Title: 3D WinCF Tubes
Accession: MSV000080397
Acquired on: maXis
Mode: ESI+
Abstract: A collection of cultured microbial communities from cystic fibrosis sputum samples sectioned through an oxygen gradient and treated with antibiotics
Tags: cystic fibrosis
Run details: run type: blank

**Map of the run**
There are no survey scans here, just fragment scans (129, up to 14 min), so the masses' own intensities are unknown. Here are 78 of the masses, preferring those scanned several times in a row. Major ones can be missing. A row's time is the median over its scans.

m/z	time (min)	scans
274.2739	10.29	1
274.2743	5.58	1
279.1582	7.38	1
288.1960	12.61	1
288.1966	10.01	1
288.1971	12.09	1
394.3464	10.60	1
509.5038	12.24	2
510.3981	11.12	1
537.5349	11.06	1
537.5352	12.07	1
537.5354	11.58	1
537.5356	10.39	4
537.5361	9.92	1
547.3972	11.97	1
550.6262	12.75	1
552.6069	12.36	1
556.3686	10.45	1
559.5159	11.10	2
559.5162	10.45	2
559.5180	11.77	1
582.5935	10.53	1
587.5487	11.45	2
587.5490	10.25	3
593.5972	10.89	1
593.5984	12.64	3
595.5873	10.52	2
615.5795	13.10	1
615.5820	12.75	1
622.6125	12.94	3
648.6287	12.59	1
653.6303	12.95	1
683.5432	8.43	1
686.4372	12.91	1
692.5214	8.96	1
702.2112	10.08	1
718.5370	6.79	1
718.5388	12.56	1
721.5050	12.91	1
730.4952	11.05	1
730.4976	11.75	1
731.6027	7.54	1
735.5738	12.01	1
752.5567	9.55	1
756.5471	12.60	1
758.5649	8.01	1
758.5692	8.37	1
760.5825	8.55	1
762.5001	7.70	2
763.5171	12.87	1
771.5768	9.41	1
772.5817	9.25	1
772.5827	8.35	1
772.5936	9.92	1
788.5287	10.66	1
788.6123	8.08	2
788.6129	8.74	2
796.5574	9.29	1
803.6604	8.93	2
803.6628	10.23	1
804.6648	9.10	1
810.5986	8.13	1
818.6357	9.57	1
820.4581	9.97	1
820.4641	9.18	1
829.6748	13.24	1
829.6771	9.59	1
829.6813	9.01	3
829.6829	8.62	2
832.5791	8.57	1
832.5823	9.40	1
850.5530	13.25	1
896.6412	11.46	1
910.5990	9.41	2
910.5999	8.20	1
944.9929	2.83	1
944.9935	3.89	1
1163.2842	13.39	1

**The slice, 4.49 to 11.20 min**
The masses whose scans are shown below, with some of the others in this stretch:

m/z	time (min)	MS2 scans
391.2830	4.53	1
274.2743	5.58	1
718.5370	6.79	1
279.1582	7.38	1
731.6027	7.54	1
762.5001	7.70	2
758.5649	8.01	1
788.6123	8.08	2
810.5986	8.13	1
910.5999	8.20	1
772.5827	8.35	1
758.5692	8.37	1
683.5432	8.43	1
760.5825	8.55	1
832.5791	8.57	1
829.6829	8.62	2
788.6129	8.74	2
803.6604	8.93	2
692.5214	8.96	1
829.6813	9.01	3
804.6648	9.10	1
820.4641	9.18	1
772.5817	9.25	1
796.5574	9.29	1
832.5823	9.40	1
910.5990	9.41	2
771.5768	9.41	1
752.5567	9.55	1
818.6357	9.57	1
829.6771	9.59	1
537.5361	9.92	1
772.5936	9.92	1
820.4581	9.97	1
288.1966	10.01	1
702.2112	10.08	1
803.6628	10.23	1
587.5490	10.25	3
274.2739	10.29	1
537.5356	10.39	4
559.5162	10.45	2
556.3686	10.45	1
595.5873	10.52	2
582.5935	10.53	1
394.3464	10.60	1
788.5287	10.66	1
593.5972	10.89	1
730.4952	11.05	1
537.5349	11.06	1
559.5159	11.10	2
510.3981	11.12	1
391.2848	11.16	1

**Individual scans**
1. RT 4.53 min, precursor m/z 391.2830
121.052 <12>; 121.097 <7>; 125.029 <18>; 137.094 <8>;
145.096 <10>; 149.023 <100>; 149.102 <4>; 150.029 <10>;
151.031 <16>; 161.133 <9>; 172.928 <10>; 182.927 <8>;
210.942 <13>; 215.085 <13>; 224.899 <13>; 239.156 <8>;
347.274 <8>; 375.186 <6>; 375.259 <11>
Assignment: Best ion formula, uncertain: C24H39O4+. This scan alone may not settle the call. Much of the strong signal is not assigned to this ion.

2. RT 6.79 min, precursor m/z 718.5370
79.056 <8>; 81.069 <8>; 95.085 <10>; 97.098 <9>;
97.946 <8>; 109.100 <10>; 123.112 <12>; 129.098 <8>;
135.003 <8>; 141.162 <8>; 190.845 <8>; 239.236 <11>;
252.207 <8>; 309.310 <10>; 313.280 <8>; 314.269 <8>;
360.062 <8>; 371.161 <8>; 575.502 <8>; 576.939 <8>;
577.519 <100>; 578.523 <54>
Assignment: The ion is C39H77NO8P+.
Annotated peaks: 81.069 C6H9+; 95.085 C7H11+; 109.100 C8H13+; 141.162 C10H21+; 239.236 C16H31O+; 314.269 C18H36NO3+; 575.502 C37H67O4+; 577.519 C37H69O4+ (C2H8NO4P lost); 578.523 C33H73NO4P+ (C6H4O4 lost)

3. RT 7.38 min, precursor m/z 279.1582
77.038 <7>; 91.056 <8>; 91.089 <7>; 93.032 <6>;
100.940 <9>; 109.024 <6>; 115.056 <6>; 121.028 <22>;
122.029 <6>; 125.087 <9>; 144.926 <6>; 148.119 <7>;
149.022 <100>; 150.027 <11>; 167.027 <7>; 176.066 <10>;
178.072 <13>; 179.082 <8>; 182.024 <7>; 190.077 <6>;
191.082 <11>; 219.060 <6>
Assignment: Likely formula C16H22O4 ([M+H]+, ion C16H23O4+).
Possible structures for C16H22O4 [M+H]+ (probability): Dibutyl phthalate, CCCCOC(=O)c1ccccc1C(=O)OCCCC: 0.24; Octyl hydrogen phthalate, CCCCCCCCOC(=O)c1ccccc1C(=O)O: 0.09; Diisobutyl phthalate, CC(C)COC(=O)c1ccccc1C(=O)OCC(C)C: 0.05; Butyl isobutyl phthalate, CCCCOC(=O)c1ccccc1C(=O)OCC(C)C: 0.03; not listed: 0.59
Annotated peaks: 77.038 C6H5+; 93.032 C6H5O+ (C10H18O3 lost); 121.028 C7H5O2+ (C9H18O2 lost); 149.022 C8H5O3+ (C8H18O lost)

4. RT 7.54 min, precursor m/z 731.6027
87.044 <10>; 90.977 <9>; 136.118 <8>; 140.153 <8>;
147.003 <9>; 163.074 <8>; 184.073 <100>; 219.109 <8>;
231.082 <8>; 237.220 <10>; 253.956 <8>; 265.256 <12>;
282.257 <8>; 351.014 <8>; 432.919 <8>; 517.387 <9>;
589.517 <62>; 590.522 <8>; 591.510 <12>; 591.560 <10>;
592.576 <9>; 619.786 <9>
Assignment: sphingomyelin; SM 36:1;O2; C41H83N2O6P; [M+H]+.
Annotated peaks: 87.044 C4H7O2+; 163.074 C10H11O2+; 237.220 C16H29O+; 591.510 C34H72O5P+ (C7H12N2O lost)

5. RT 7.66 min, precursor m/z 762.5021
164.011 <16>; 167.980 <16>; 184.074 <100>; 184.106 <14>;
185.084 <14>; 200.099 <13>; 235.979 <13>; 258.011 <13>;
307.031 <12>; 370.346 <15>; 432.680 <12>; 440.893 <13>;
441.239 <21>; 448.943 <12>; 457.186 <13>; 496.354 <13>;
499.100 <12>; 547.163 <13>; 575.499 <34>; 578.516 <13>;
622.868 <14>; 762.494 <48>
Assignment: Formula only (level 4): ion C43H73NO8P+; adduct uncertain.
Annotated peaks: 164.011 C4H7NO4P+; 370.346 C26H44N+; 441.239 C23H38O6P+; 496.354 C28H51NO4P+; 575.499 C37H67O4+ (C6H6NO4P lost)

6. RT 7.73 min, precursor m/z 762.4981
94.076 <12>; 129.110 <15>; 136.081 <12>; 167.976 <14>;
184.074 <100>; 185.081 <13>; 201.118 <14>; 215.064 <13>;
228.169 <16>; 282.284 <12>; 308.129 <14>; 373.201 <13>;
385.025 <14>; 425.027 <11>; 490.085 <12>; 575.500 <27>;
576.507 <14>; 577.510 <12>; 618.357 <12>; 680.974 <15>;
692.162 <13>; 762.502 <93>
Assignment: Best ion formula, uncertain: C41H74NNaO8P+. This ion alone may not settle the call.
Annotated peaks: 185.081 C9H13O4+; 762.502 C41H74NNaO8P+ (precursor)

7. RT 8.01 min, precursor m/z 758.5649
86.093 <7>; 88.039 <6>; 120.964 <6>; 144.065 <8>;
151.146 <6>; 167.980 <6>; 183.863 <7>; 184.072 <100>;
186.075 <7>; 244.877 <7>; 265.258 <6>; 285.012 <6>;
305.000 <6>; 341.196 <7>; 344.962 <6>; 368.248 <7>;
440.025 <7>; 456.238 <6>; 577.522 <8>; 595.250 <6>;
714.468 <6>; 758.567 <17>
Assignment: phosphatidylcholine; PC 34:2; C42H80NO8P; [M+H]+.
Annotated peaks: 88.039 C3H6NO2+; 144.065 C6H10NO3+; 758.567 C42H81NO8P+ (precursor)

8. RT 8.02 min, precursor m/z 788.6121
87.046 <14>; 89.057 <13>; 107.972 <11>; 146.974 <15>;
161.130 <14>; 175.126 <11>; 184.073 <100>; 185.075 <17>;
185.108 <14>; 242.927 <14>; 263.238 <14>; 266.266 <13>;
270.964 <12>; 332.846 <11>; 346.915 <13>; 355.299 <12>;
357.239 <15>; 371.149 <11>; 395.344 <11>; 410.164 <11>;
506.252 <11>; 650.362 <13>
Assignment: Fragments are those of a phosphatidylcholine. Mass fits PC 36:1, C44H86NO8P, as [M+H]+. Only the total of carbons and double bonds is known.
Annotated peaks: 355.299 C25H39O+

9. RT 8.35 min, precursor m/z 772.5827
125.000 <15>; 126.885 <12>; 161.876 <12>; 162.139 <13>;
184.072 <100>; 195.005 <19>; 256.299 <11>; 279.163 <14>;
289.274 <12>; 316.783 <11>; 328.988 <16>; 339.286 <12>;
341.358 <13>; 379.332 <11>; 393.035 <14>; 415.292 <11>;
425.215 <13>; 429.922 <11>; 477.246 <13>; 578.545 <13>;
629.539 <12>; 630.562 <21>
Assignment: Best ion formula, uncertain: C43H83NO8P+.
Annotated peaks: 125.000 C2H6O4P+; 195.005 C5H8O6P+; 256.299 C17H38N+; 289.274 C17H37O3+; 339.286 C21H39O3+

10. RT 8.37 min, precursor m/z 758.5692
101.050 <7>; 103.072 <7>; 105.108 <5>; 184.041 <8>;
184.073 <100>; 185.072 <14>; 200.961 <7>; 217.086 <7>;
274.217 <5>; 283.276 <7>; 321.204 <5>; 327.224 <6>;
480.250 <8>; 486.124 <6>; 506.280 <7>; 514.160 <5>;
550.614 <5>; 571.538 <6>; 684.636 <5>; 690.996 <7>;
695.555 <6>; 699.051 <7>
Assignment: phosphatidylcholine; PC 34:2; C42H80NO8P; [M+H]+.
Annotated peaks: 217.086 C13H13O3+; 274.217 C18H28NO+; 321.204 C19H29O4+

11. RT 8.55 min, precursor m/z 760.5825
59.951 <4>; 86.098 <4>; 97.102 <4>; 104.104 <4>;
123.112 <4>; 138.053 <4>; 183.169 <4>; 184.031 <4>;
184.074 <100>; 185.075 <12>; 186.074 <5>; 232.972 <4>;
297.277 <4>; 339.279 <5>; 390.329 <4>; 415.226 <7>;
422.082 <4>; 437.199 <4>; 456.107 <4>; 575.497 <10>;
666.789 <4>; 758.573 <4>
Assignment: Fragments are those of a phosphatidylcholine. Mass fits PC 34:1, C42H82NO8P, as [M+H]+.
Annotated peaks: 186.074 C8H12NO4+; 575.497 C37H67O4+

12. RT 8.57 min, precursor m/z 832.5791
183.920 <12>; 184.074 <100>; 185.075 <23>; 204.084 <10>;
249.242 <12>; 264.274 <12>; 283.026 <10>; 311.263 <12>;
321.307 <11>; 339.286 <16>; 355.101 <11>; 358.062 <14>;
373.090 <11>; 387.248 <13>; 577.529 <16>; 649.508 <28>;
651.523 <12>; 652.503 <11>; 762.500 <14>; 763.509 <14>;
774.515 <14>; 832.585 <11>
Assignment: The ion is C46H84NNaO8P+. Likely class: Glycerophospholipids. This ion alone may not settle the call.
Annotated peaks: 204.084 C6H15NNaO5+; 762.500 C41H74NNaO8P+ (C5H10 lost); 832.585 C46H84NNaO8P+ (precursor)

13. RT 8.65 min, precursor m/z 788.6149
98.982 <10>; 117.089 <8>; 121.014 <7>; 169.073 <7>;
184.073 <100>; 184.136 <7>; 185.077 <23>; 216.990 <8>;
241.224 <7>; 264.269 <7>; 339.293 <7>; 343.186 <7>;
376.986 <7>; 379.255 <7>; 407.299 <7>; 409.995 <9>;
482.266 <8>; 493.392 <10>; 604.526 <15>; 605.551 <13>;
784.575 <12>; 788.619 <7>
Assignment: [M+H]+ of PC 36:1, C44H86NO8P (rule-based lipid annotation).
Annotated peaks: 216.990 C7H6O6P+; 264.269 C18H34N+; 343.186 C14H32O7P+; 604.526 C38H70NO4+; 605.551 C39H73O4+ (C5H14NO4P lost); 788.619 C44H87NO8P+ (precursor)

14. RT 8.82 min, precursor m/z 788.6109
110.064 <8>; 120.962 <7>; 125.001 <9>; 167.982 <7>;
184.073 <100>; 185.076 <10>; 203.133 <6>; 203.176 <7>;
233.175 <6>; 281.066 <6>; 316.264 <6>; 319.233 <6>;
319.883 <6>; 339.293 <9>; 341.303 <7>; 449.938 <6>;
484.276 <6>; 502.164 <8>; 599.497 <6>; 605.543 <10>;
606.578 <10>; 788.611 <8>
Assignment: Likely formula C44H86NO8P ([M+H]+, ion C44H87NO8P+).
Annotated peaks: 125.001 C2H6O4P+; 233.175 C12H25O4+; 316.264 C21H34NO+; 341.303 C21H41O3+; 606.578 C39H76NO3+ (C5H11O5P lost); 788.611 C44H87NO8P+ (precursor)

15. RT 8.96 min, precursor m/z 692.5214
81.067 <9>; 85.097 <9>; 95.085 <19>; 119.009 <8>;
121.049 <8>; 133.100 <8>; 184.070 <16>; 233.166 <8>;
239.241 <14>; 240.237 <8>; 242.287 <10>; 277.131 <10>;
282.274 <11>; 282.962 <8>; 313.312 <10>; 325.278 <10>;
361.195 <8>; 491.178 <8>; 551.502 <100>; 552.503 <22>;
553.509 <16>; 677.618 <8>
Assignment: The ion is C37H75NO8P+.
Annotated peaks: 95.085 C7H11+; 121.049 C4H9O4+; 133.100 C10H13+; 313.312 C20H41O2+; 551.502 C35H67O4+ (C2H8NO4P lost)

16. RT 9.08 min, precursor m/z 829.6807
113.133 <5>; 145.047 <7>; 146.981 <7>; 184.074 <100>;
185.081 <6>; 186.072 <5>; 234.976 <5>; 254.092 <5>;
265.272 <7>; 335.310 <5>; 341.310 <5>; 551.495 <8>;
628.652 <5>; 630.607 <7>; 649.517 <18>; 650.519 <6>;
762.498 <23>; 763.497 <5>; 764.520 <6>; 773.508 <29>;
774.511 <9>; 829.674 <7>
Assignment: Best ion formula, uncertain: C47H94N2O7P+.
Annotated peaks: 113.133 C8H17+; 185.081 C9H13O4+; 254.092 C12H17NO3P+; 649.517 C36H74O7P+ (C11H20N2 lost); 829.674 C47H94N2O7P+ (precursor)

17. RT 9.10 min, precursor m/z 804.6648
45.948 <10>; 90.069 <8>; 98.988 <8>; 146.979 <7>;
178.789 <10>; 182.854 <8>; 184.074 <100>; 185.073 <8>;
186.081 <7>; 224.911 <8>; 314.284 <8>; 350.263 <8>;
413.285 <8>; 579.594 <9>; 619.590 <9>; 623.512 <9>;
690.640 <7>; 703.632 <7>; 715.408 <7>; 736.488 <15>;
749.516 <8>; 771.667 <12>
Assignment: Best ion formula, uncertain: C45H92N2O7P+. What was isolated is the M+1 isotope of that ion.

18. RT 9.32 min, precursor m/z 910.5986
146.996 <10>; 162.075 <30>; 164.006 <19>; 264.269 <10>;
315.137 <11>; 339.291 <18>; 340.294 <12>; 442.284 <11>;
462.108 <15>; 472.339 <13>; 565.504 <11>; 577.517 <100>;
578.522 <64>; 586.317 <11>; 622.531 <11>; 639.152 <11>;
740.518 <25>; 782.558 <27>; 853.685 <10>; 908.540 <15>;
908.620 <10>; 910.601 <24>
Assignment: Best ion formula, uncertain: C46H89NO14P+.
Possible structures for C46H88NO14P [M+H]+ (probability): CCCCCCC=CCCCCCCCCCC(=O)OCC(COP(=O)(O)OCC(CO)OC1OC(CO)C(O)C(O)C1N)OC(=O)CCCCCCCCCCCCCCC: 0.32; not listed: 0.68
Annotated peaks: 162.075 C6H12NO4+; 264.269 C18H34N+; 577.517 C37H69O4+; 578.522 C33H73NO4P+; 622.531 C38H73NO3P+; 910.601 C46H89NO14P+ (precursor)

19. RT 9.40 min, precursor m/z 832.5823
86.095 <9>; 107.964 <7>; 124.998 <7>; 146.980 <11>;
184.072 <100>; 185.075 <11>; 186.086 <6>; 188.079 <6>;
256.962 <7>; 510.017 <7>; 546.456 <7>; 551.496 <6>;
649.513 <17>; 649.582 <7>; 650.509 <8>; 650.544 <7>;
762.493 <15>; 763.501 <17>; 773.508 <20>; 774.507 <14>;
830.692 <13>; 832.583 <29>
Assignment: [M+H]+ of PC 40:7, C48H82NO8P.
Annotated peaks: 86.095 C5H12N+; 124.998 C2H6O4P+; 773.508 C45H74O8P+ (C3H9N lost); 774.507 C44H73NO8P+ (C4H10 lost); 832.583 C48H83NO8P+ (precursor)

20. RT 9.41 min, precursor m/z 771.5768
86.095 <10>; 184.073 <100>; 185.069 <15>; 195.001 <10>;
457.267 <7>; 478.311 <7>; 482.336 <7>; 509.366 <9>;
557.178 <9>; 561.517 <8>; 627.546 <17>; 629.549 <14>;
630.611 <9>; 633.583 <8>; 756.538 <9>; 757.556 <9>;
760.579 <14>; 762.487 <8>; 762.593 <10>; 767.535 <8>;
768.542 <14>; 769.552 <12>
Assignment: Best ion formula, uncertain: C43H81NO8P+.

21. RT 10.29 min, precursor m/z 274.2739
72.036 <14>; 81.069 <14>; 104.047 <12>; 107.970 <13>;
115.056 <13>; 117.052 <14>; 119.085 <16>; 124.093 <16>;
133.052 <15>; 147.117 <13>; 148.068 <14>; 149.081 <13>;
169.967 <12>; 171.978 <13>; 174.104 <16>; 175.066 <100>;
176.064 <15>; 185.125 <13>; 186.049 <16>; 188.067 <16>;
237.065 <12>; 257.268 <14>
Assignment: Best ion formula, uncertain: C16H36NO2+. Much of the strong signal is not assigned to this ion.

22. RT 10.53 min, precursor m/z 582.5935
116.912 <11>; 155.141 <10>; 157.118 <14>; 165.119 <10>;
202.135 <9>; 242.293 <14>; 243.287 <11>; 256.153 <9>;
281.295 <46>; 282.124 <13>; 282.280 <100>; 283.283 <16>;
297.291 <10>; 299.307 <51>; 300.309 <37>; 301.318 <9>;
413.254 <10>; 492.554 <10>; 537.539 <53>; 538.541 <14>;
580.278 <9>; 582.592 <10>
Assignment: The ion is C36H76N3O2+. This ion alone may not settle the call.
Annotated peaks: 281.295 C18H37N2+; 282.280 C18H36NO+; 297.291 C18H37N2O+; 299.307 C18H39N2O+; 301.318 C18H41N2O+; 582.592 C36H76N3O2+ (precursor)

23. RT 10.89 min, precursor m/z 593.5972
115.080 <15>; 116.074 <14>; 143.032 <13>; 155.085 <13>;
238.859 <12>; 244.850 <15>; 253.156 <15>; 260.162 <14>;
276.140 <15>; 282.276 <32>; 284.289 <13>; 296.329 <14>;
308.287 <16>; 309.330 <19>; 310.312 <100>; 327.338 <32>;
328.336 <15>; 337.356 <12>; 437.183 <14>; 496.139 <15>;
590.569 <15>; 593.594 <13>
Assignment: Best ion formula, uncertain: C38H77N2O2+.

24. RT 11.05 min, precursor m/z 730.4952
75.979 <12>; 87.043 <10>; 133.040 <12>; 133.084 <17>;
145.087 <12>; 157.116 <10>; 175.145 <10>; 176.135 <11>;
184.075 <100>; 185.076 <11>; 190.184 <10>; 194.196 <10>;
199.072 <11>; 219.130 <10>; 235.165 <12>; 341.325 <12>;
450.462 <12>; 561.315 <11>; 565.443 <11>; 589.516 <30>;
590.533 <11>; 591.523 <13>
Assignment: Fragments with one fitting formula: 87.043 C4H7O2+.

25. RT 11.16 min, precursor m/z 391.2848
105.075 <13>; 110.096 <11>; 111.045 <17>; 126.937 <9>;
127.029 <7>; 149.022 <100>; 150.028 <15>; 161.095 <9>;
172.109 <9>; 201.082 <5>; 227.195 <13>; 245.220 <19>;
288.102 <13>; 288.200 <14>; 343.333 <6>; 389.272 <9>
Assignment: Likely formula C24H38O4 ([M+H]+, ion C24H39O4+).
Annotated peaks: 111.045 C6H7O2+; 149.022 C8H5O3+; 161.095 C11H13O+

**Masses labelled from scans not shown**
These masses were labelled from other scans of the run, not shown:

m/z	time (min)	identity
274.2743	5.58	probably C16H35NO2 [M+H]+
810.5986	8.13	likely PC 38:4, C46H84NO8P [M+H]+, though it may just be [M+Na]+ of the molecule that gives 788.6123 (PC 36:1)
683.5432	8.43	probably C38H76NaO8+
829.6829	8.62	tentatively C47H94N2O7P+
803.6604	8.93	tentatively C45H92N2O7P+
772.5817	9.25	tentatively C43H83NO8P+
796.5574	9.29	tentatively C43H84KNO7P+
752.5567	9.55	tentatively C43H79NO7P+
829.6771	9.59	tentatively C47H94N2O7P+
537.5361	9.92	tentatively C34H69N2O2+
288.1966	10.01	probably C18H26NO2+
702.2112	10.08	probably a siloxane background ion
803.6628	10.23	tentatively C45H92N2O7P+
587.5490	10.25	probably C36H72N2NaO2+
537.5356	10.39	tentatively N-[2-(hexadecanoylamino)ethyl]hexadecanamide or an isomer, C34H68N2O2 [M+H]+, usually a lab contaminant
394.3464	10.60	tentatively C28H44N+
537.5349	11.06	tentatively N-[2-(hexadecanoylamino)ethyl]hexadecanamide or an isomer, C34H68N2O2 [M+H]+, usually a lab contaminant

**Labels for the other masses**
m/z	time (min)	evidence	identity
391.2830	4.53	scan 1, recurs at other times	tentatively C24H39O4+ (the spectrum may be mixed) (perhaps background, or a peak's tail)
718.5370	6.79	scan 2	C39H77NO8P+
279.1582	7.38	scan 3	probably C16H22O4 [M+H]+
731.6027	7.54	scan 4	SM 36:1;O2, C41H83N2O6P [M+H]+
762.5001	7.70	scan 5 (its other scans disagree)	C43H73NO8P+
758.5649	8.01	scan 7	PC 34:2, C42H80NO8P [M+H]+
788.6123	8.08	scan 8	PC 36:1, C44H86NO8P [M+H]+
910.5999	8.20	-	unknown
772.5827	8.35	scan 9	tentatively C43H83NO8P+
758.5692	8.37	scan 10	PC 34:2, C42H80NO8P [M+H]+
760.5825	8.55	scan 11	PC 34:1, C42H82NO8P [M+H]+
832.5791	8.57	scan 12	probably C46H84NNaO8P+
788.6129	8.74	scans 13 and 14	PC 36:1, C44H86NO8P [M+H]+
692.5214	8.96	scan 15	C37H75NO8P+
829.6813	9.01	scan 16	tentatively C47H94N2O7P+
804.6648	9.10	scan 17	perhaps an isotope peak of C45H92N2O7P+
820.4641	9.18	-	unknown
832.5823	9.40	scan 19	PC 40:7, C48H82NO8P [M+H]+
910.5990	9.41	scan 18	tentatively C46H89NO14P+
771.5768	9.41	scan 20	perhaps an isotope peak of C43H81NO8P+
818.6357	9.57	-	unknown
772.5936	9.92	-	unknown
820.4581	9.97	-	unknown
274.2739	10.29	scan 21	tentatively C16H36NO2+ (the spectrum may be mixed)
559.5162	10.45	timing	probably [M+Na]+ of the molecule that gives 537.5356 (tentatively N-[2-(hexadecanoylamino)ethyl]hexadecanamide or an isomer), usually a lab contaminant
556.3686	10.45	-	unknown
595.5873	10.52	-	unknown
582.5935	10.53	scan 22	probably C36H76N3O2+
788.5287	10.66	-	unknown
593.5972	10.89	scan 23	tentatively C38H77N2O2+
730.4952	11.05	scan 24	unknown
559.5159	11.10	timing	probably [M+Na]+ of the molecule that gives 537.5349 (tentatively N-[2-(hexadecanoylamino)ethyl]hexadecanamide or an isomer), usually a lab contaminant
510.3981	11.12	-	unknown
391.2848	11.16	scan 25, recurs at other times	probably C24H38O4 [M+H]+ (perhaps background, or a peak's tail)

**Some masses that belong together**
- At 10.39 min, 2 masses probably come from one molecule, tentatively N-[2-(hexadecanoylamino)ethyl]hexadecanamide or an isomer (C34H68N2O2), usually a lab contaminant: 537.5356 [M+H]+ and 559.5162 [M+Na]+.
- At 11.06 min, 2 masses probably come from one molecule, tentatively N-[2-(hexadecanoylamino)ethyl]hexadecanamide or an isomer (C34H68N2O2), usually a lab contaminant: 537.5349 [M+H]+ and 559.5159 [M+Na]+.